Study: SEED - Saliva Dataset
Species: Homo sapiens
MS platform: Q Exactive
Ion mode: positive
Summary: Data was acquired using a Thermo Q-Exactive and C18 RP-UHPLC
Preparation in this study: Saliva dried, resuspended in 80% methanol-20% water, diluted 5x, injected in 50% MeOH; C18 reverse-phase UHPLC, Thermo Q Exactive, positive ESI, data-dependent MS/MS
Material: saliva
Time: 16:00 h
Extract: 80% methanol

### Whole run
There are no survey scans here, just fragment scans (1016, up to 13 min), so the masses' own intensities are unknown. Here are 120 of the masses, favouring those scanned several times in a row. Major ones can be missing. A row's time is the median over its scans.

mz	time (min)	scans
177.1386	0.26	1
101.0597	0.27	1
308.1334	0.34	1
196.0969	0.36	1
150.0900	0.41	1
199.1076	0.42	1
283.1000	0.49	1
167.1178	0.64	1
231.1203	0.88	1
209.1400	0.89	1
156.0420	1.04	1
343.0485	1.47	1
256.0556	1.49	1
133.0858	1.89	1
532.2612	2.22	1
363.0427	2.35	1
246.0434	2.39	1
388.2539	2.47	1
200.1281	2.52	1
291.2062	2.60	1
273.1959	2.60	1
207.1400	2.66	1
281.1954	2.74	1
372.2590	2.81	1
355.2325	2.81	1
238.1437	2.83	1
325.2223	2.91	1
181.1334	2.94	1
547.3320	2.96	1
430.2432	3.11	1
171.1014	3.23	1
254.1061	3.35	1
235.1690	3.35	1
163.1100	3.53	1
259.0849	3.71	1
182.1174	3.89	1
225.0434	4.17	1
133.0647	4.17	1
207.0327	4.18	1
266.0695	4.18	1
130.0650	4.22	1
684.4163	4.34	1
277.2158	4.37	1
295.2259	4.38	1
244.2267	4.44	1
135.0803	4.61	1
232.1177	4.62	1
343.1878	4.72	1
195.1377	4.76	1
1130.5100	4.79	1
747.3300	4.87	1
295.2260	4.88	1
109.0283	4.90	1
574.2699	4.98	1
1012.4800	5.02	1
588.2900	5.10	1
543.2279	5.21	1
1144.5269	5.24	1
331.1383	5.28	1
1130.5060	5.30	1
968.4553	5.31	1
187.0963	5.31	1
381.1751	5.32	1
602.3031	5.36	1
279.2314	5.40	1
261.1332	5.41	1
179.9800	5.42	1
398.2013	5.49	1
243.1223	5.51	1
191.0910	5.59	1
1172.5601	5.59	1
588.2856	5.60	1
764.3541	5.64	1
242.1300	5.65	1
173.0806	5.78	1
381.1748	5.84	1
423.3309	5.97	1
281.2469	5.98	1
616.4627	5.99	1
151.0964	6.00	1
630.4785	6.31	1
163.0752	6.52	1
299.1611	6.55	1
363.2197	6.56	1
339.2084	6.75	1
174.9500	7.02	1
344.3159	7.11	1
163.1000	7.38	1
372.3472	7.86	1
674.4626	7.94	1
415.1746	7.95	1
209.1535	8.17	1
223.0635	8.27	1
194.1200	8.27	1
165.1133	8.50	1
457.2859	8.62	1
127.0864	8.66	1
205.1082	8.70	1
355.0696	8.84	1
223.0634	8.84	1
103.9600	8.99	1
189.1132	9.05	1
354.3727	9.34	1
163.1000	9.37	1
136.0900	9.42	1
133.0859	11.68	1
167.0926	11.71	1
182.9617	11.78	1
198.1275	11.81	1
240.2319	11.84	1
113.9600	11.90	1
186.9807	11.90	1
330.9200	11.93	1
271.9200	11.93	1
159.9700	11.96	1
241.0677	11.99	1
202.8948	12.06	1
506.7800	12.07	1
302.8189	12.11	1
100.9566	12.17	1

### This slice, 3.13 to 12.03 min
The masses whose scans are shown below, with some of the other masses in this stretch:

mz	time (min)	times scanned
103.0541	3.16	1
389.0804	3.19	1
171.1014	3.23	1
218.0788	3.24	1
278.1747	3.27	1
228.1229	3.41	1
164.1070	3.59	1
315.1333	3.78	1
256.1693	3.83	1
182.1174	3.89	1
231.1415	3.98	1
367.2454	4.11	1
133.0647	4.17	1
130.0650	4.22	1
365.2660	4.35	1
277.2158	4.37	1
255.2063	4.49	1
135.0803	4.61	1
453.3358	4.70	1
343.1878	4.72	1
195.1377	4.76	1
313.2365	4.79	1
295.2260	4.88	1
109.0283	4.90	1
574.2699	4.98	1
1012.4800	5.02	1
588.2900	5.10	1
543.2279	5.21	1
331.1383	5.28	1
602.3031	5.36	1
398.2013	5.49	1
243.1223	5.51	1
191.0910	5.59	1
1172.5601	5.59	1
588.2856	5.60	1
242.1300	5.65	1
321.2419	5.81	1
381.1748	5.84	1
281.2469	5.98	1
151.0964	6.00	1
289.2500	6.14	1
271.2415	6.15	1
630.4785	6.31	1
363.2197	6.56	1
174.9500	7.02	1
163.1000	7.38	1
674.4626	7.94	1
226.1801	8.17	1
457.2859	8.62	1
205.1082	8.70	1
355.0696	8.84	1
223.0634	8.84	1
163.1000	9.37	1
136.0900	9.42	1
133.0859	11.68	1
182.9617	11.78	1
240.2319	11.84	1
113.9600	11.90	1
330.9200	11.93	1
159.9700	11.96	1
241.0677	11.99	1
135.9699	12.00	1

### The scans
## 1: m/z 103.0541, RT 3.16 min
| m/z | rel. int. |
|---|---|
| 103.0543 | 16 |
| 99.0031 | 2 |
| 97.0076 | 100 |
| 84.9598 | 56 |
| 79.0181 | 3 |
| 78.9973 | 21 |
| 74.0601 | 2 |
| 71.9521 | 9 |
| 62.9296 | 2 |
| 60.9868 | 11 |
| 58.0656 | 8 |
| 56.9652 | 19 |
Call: Ion formula probably C8H7+. May be an in-source fragment. Some main peaks are unassigned, so the spectrum may be mixed.

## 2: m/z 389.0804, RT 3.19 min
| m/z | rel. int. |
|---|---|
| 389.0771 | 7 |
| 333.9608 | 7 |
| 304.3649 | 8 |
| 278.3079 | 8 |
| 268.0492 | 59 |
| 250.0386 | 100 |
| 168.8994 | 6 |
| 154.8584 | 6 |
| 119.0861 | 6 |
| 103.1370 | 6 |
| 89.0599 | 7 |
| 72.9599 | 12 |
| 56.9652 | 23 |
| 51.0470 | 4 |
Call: Small ions: 119.0861 C9H11+, 89.0599 C4H9O2+.

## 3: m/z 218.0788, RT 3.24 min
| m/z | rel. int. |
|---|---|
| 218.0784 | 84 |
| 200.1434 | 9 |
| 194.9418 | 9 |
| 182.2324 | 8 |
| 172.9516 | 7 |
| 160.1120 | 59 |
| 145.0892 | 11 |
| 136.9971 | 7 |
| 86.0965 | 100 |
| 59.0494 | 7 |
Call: Ion formula probably C10H13NNaO3+. This ion alone may not settle the call.

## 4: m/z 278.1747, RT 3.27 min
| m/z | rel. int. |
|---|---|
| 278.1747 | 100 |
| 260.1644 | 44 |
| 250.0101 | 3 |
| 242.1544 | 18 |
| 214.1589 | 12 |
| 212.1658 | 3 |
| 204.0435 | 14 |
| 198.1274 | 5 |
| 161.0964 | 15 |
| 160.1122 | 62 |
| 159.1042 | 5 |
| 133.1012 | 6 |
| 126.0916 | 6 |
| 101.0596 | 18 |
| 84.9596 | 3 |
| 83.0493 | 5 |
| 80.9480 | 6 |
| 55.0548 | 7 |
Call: Likely formula C16H23NO3 ([M+H]+, ion C16H24NO3+).
Peak formulas, by exact mass: 55.0548: C4H7+ | 83.0493: C5H7O+ | 101.0596: C5H9O2+ | 126.0916: C7H12NO+ | 133.1012: C10H13+ | 160.1122: C11H14N+ | 161.0964: C11H13O+ | 198.1274: C14H16N+ | 214.1589: C15H20N+ (loss of CH2O2 + H2O) | 242.1544: C16H20NO+ (loss of 2 H2O) | 260.1644: C16H22NO2+ (loss of H2O) | 278.1747: C16H24NO3+ (precursor)

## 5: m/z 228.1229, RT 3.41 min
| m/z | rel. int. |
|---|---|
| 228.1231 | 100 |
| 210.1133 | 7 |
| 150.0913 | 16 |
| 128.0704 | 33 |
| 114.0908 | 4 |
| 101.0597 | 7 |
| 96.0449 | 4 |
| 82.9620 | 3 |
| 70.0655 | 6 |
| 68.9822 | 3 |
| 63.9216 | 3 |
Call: Composition C11H18NO4+; not identified further.
Peak formulas, by exact mass: 70.0655: C4H8N+ | 96.0449: C5H6NO+ | 101.0597: C5H9O2+ | 114.0908: C6H12NO+ | 128.0704: C6H10NO2+ | 150.0913: C9H12NO+ (loss of C2H6O3) | 210.1133: C11H16NO3+ (loss of H2O) | 228.1231: C11H18NO4+ (precursor)

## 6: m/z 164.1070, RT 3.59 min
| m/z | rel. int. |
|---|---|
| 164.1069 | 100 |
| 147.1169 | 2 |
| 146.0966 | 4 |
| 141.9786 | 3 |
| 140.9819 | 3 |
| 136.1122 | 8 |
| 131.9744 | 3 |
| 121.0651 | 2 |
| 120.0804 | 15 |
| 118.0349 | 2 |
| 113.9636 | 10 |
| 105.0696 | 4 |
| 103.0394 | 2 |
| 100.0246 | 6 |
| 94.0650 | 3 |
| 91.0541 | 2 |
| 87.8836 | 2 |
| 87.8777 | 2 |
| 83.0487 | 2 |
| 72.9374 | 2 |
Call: Composition C10H14NO+; not identified further.
Peak formulas, by exact mass: 83.0487: C5H7O+ (loss of C5H7N) | 91.0541: C7H7+ (loss of C3H7NO) | 94.0650: C6H8N+ (loss of C4H6O) | 105.0696: C8H9+ (loss of C2H5NO) | 120.0804: C8H10N+ (loss of C2H4O) | 121.0651: C8H9O+ (loss of C2H5N) | 136.1122: C9H14N+ (loss of CO) | 146.0966: C10H12N+ (loss of H2O) | 164.1069: C10H14NO+ (precursor)

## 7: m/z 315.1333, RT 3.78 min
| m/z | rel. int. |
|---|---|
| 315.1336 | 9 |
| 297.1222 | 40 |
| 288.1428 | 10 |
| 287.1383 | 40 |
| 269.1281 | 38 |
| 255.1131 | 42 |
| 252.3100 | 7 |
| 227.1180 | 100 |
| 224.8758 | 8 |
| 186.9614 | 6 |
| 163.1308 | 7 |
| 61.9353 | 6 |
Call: Likely formula C17H18N2O4 ([M+H]+, ion C17H19N2O4+).
Peak formulas, by exact mass: 227.1180: C14H15N2O+ (loss of C3H4O3) | 255.1131: C15H15N2O2+ (loss of C2H4O2) | 269.1281: C16H17N2O2+ (loss of CH2O2) | 287.1383: C16H19N2O3+ (loss of CO) | 297.1222: C17H17N2O3+ (loss of H2O) | 315.1336: C17H19N2O4+ (precursor)

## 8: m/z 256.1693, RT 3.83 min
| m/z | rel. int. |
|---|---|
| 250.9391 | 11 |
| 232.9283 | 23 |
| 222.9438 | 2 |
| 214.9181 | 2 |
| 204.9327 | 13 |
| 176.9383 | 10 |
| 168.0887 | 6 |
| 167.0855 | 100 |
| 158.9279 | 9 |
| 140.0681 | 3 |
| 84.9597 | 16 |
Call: Composition C17H22NO+; not identified further.
Peak formulas, by exact mass: 167.0855: C13H11+ (loss of C4H11NO)

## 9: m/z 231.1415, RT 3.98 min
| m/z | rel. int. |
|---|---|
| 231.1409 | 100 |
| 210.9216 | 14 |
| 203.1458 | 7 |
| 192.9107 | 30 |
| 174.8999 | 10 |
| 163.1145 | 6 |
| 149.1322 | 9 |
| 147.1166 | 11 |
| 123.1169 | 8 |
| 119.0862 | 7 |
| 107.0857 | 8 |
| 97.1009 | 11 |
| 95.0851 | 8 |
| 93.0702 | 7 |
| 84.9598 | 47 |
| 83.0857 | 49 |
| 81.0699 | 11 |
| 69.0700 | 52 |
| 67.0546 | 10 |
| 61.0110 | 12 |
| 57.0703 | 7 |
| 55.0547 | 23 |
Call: Composition C12H23O2S+; not identified further.
Peak formulas, by exact mass: 55.0547: C4H7+ | 57.0703: C4H9+ | 61.0110: C2H5S+ | 67.0546: C5H7+ | 69.0700: C5H9+ | 81.0699: C6H9+ | 83.0857: C6H11+ | 93.0702: C7H9+ | 95.0851: C7H11+ | 97.1009: C7H13+ | 107.0857: C8H11+ | 119.0862: C9H11+ | 123.1169: C9H15+ | 147.1166: C11H15+ | 149.1322: C11H17+ | 163.1145: C8H19OS+ (loss of C4H4O) | 203.1458: C11H23OS+ (loss of CO) | 231.1409: C12H23O2S+ (precursor)

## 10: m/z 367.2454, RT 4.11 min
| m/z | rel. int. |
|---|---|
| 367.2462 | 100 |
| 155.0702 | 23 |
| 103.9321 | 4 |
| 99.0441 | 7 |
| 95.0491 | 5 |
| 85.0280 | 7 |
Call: Formula candidates: C19H36NaO5+, score 0.11. Small ions: 155.0702 C8H11O3+, 99.0441 C5H7O2+, 95.0491 C6H7O+, 85.0280 C4H5O2+.

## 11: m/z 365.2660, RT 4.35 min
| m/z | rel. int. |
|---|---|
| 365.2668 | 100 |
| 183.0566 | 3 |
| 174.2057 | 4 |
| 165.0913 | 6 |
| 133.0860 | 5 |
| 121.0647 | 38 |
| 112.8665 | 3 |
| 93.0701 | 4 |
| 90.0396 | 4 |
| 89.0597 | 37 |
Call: A weak lead: MG 17:1, C20H38O4, [M+Na]+.
Peak formulas, by exact mass: 93.0701: C7H9+ | 121.0647: C8H9O+ | 165.0913: C10H13O2+ | 365.2668: C20H38NaO4+ (precursor)

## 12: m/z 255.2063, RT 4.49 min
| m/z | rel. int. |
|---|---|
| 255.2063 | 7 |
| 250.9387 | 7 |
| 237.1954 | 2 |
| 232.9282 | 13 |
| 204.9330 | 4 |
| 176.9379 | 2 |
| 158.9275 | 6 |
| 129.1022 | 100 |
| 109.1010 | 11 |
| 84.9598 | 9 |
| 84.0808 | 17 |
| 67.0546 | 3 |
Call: Composition C14H27N2O2+; not identified further.
Peak formulas, by exact mass: 84.0808: C5H10N+ | 109.1010: C8H13+ | 129.1022: C6H13N2O+ | 255.2063: C14H27N2O2+ (precursor)

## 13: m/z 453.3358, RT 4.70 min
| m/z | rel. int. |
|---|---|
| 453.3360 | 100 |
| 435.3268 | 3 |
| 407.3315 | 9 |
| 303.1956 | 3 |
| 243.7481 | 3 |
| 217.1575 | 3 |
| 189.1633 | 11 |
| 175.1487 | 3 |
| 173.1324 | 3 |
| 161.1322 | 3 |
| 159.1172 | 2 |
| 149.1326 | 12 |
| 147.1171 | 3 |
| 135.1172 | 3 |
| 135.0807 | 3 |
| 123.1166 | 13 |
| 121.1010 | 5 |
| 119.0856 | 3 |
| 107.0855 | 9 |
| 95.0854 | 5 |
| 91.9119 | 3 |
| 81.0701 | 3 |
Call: Composition C30H45O3+; not identified further.
Peak formulas, by exact mass: 81.0701: C6H9+ | 95.0854: C7H11+ | 107.0855: C8H11+ | 119.0856: C9H11+ | 121.1010: C9H13+ | 123.1166: C9H15+ | 135.0807: C9H11O+ | 135.1172: C10H15+ | 147.1171: C11H15+ | 149.1326: C11H17+ | 159.1172: C12H15+ | 161.1322: C12H17+ | 173.1324: C13H17+ | 175.1487: C13H19+ | 189.1633: C14H21+ | 303.1956: C19H27O3+ | 407.3315: C29H43O+ (loss of CH2O2) | 435.3268: C30H43O2+ (loss of H2O) | 453.3360: C30H45O3+ (precursor)

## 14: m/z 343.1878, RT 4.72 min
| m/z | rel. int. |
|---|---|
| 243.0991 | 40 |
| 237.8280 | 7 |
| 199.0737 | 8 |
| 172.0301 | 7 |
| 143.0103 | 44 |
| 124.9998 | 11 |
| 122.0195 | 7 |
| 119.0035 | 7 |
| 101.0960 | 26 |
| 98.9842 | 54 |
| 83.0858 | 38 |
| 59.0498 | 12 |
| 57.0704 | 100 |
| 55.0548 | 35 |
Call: Likely formula C14H31O7P ([M+H]+, ion C14H32O7P+).
Peak formulas, by exact mass: 55.0548: C4H7+ | 57.0704: C4H9+ | 59.0498: C3H7O+ | 83.0858: C6H11+ | 98.9842: H4O4P+ | 101.0960: C6H13O+ | 124.9998: C2H6O4P+ | 143.0103: C2H8O5P+ | 199.0737: C6H16O5P+ | 243.0991: C8H20O6P+

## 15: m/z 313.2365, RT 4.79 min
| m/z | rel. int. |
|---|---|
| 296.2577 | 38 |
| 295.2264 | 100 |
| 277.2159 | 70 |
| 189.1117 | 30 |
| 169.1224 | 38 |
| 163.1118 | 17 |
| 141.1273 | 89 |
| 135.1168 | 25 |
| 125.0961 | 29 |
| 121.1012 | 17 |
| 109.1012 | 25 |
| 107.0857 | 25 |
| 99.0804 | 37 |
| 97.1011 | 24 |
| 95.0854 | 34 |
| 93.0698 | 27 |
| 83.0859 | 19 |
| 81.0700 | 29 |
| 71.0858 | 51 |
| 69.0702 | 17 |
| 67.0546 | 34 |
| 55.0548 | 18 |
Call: Composition C18H33O4+; not identified further.
Peak formulas, by exact mass: 55.0548: C4H7+ | 67.0546: C5H7+ | 69.0702: C5H9+ | 71.0858: C5H11+ | 81.0700: C6H9+ | 83.0859: C6H11+ | 93.0698: C7H9+ | 95.0854: C7H11+ | 97.1011: C7H13+ | 99.0804: C6H11O+ | 107.0857: C8H11+ | 109.1012: C8H13+ | 121.1012: C9H13+ | 125.0961: C8H13O+ | 135.1168: C10H15+ | 141.1273: C9H17O+ | 163.1118: C11H15O+ | 169.1224: C10H17O2+ | 189.1117: C9H17O4+ | 277.2159: C18H29O2+ (loss of 2 H2O) | 295.2264: C18H31O3+ (loss of H2O)

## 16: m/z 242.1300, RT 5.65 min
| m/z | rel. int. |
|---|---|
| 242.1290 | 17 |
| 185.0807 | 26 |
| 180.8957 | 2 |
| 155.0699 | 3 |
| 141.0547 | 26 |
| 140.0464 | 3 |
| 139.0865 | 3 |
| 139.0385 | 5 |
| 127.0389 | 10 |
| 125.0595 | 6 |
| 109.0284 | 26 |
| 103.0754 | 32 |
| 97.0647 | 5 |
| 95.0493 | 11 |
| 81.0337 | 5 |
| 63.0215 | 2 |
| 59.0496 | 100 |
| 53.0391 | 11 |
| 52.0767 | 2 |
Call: Small ions: 95.0493 C6H7O+, 81.0337 C5H5O+, 59.0496 C3H7O+, 53.0391 C4H5+.

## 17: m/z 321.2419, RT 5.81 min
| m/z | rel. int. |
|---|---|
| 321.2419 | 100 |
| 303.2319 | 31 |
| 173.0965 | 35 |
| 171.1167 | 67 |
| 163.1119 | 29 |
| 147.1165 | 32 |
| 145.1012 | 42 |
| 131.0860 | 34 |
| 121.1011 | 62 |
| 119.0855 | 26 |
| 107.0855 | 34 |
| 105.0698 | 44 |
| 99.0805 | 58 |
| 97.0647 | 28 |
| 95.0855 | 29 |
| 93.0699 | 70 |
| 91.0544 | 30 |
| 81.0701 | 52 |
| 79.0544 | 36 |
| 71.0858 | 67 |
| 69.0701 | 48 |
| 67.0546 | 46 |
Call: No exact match. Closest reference: 7-ethenyl-1,4a,7-trimethyl-6-oxo-2,3,4,8,8a,9,10,10a-octahydrophenanthrene-1-carboxylic acid, C=CC1(C)CC2CCC3C(C)(C(=O)O)CCCC3(C)C2=CC1=O ([M+H]+ 317.2111), shifted by +4.0313 (+H4). Likely C20H32O3, observed as [M+H]+. Treat the relationship as a lead only.
Peak formulas, by exact mass: 67.0546: C5H7+ | 69.0701: C5H9+ | 71.0858: C5H11+ | 79.0544: C6H7+ | 81.0701: C6H9+ | 91.0544: C7H7+ | 93.0699: C7H9+ | 95.0855: C7H11+ | 99.0805: C6H11O+ | 105.0698: C8H9+ | 107.0855: C8H11+ | 119.0855: C9H11+ | 121.1011: C9H13+ | 131.0860: C10H11+ | 145.1012: C11H13+ | 147.1165: C11H15+ | 163.1119: C11H15O+ | 171.1167: C13H15+ | 321.2419: C20H33O3+ (precursor)

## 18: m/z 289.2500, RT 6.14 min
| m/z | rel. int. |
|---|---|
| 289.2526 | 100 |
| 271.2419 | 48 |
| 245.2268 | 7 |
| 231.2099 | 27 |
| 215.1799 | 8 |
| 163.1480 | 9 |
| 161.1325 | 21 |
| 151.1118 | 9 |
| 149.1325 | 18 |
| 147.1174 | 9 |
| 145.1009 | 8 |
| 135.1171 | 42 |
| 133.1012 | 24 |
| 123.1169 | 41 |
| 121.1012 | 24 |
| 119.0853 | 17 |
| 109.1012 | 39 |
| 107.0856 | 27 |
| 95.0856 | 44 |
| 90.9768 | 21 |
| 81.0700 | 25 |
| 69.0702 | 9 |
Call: Small ions: 123.1169 C9H15+, 109.1012 C8H13+, 95.0856 C7H11+, 81.0700 C6H9+, 69.0702 C5H9+.

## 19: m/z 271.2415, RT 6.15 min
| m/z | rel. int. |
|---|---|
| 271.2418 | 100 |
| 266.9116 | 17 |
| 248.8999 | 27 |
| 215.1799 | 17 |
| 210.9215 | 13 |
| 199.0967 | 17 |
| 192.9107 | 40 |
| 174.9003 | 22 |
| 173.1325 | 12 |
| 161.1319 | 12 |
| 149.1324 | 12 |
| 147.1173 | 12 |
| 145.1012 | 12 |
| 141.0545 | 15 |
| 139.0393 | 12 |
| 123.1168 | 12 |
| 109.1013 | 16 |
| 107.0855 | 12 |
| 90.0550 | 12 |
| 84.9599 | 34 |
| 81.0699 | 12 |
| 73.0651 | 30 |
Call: Ion formula probably C20H31+.

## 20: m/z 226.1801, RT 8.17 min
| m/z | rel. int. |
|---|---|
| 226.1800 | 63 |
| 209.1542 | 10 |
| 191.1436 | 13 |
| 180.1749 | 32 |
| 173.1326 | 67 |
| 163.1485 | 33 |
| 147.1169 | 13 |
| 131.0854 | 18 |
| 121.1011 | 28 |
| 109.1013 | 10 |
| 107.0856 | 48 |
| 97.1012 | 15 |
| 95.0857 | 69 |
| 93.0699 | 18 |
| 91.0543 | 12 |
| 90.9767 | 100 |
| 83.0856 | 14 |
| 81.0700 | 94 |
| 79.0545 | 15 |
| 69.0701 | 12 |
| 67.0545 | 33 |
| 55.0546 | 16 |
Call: Composition C13H24NO2+; not identified further.
Peak formulas, by exact mass: 55.0546: C4H7+ | 67.0545: C5H7+ | 69.0701: C5H9+ | 79.0545: C6H7+ | 81.0700: C6H9+ | 83.0856: C6H11+ | 91.0543: C7H7+ | 93.0699: C7H9+ | 95.0857: C7H11+ | 97.1012: C7H13+ | 107.0856: C8H11+ | 109.1013: C8H13+ | 121.1011: C9H13+ | 131.0854: C10H11+ | 147.1169: C11H15+ | 163.1485: C12H19+ (loss of CH5NO2) | 173.1326: C13H17+ (loss of 2 H2O + NH3) | 180.1749: C12H22N+ (loss of CH2O2) | 191.1436: C13H19O+ (loss of H2O + NH3) | 209.1542: C13H21O2+ (loss of NH3) | 226.1800: C13H24NO2+ (precursor)

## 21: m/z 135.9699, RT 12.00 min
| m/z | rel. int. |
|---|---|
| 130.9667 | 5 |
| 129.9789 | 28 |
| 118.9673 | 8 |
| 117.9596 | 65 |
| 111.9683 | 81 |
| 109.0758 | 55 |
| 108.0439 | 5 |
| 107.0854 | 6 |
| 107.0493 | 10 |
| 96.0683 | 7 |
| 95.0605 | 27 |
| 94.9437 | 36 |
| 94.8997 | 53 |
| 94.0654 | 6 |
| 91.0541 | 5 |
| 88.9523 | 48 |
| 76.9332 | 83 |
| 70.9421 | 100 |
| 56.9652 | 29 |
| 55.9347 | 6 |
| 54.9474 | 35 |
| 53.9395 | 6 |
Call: Likely inorganic or metal-containing ion.

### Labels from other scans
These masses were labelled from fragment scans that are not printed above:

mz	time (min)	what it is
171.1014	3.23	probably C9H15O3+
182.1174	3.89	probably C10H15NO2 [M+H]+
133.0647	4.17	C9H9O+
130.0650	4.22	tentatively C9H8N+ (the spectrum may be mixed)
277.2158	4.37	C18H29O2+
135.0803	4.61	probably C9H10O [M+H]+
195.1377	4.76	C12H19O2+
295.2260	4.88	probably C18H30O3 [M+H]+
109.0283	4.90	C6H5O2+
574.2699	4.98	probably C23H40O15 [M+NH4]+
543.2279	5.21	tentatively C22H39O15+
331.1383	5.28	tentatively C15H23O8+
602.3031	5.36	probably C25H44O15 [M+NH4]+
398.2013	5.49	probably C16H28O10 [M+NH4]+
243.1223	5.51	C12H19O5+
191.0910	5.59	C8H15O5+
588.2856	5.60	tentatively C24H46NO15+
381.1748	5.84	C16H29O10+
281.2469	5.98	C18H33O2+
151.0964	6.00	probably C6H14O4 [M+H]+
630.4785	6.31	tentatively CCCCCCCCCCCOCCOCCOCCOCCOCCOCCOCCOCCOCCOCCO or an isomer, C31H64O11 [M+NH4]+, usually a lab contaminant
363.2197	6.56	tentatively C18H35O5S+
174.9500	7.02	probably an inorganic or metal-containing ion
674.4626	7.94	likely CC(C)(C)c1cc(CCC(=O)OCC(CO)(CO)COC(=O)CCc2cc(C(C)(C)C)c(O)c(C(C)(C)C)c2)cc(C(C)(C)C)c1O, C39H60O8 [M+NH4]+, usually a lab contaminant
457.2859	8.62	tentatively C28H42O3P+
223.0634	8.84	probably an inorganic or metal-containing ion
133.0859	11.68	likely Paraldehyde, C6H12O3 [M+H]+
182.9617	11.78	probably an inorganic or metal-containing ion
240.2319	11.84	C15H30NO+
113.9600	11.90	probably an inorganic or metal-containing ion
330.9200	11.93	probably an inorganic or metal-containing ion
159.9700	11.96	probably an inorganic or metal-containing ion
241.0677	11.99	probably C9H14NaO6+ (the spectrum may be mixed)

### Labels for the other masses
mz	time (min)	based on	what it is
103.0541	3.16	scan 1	tentatively C8H7+ (the spectrum may be mixed)
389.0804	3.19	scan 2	no label
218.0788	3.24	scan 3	tentatively C10H13NNaO3+
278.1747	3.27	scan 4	probably C16H23NO3 [M+H]+
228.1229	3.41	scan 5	C11H18NO4+
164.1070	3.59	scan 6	C10H14NO+
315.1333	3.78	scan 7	probably C17H18N2O4 [M+H]+
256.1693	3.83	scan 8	C17H22NO+
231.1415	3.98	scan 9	C12H23O2S+
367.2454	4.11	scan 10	no label
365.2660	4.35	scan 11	tentatively MG 17:1, C20H38O4 [M+Na]+
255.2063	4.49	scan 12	C14H27N2O2+
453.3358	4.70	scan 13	C30H45O3+
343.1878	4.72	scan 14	probably C14H31O7P [M+H]+
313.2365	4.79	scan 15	C18H33O4+
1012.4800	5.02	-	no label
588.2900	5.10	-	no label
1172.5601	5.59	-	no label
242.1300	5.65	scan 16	no label
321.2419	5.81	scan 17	probably C20H32O3 [M+H]+
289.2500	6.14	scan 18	no label
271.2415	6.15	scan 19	tentatively C20H31+
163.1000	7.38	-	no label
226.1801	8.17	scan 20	C13H24NO2+
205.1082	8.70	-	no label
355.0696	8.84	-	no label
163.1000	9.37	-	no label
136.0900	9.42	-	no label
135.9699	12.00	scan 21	probably an inorganic or metal-containing ion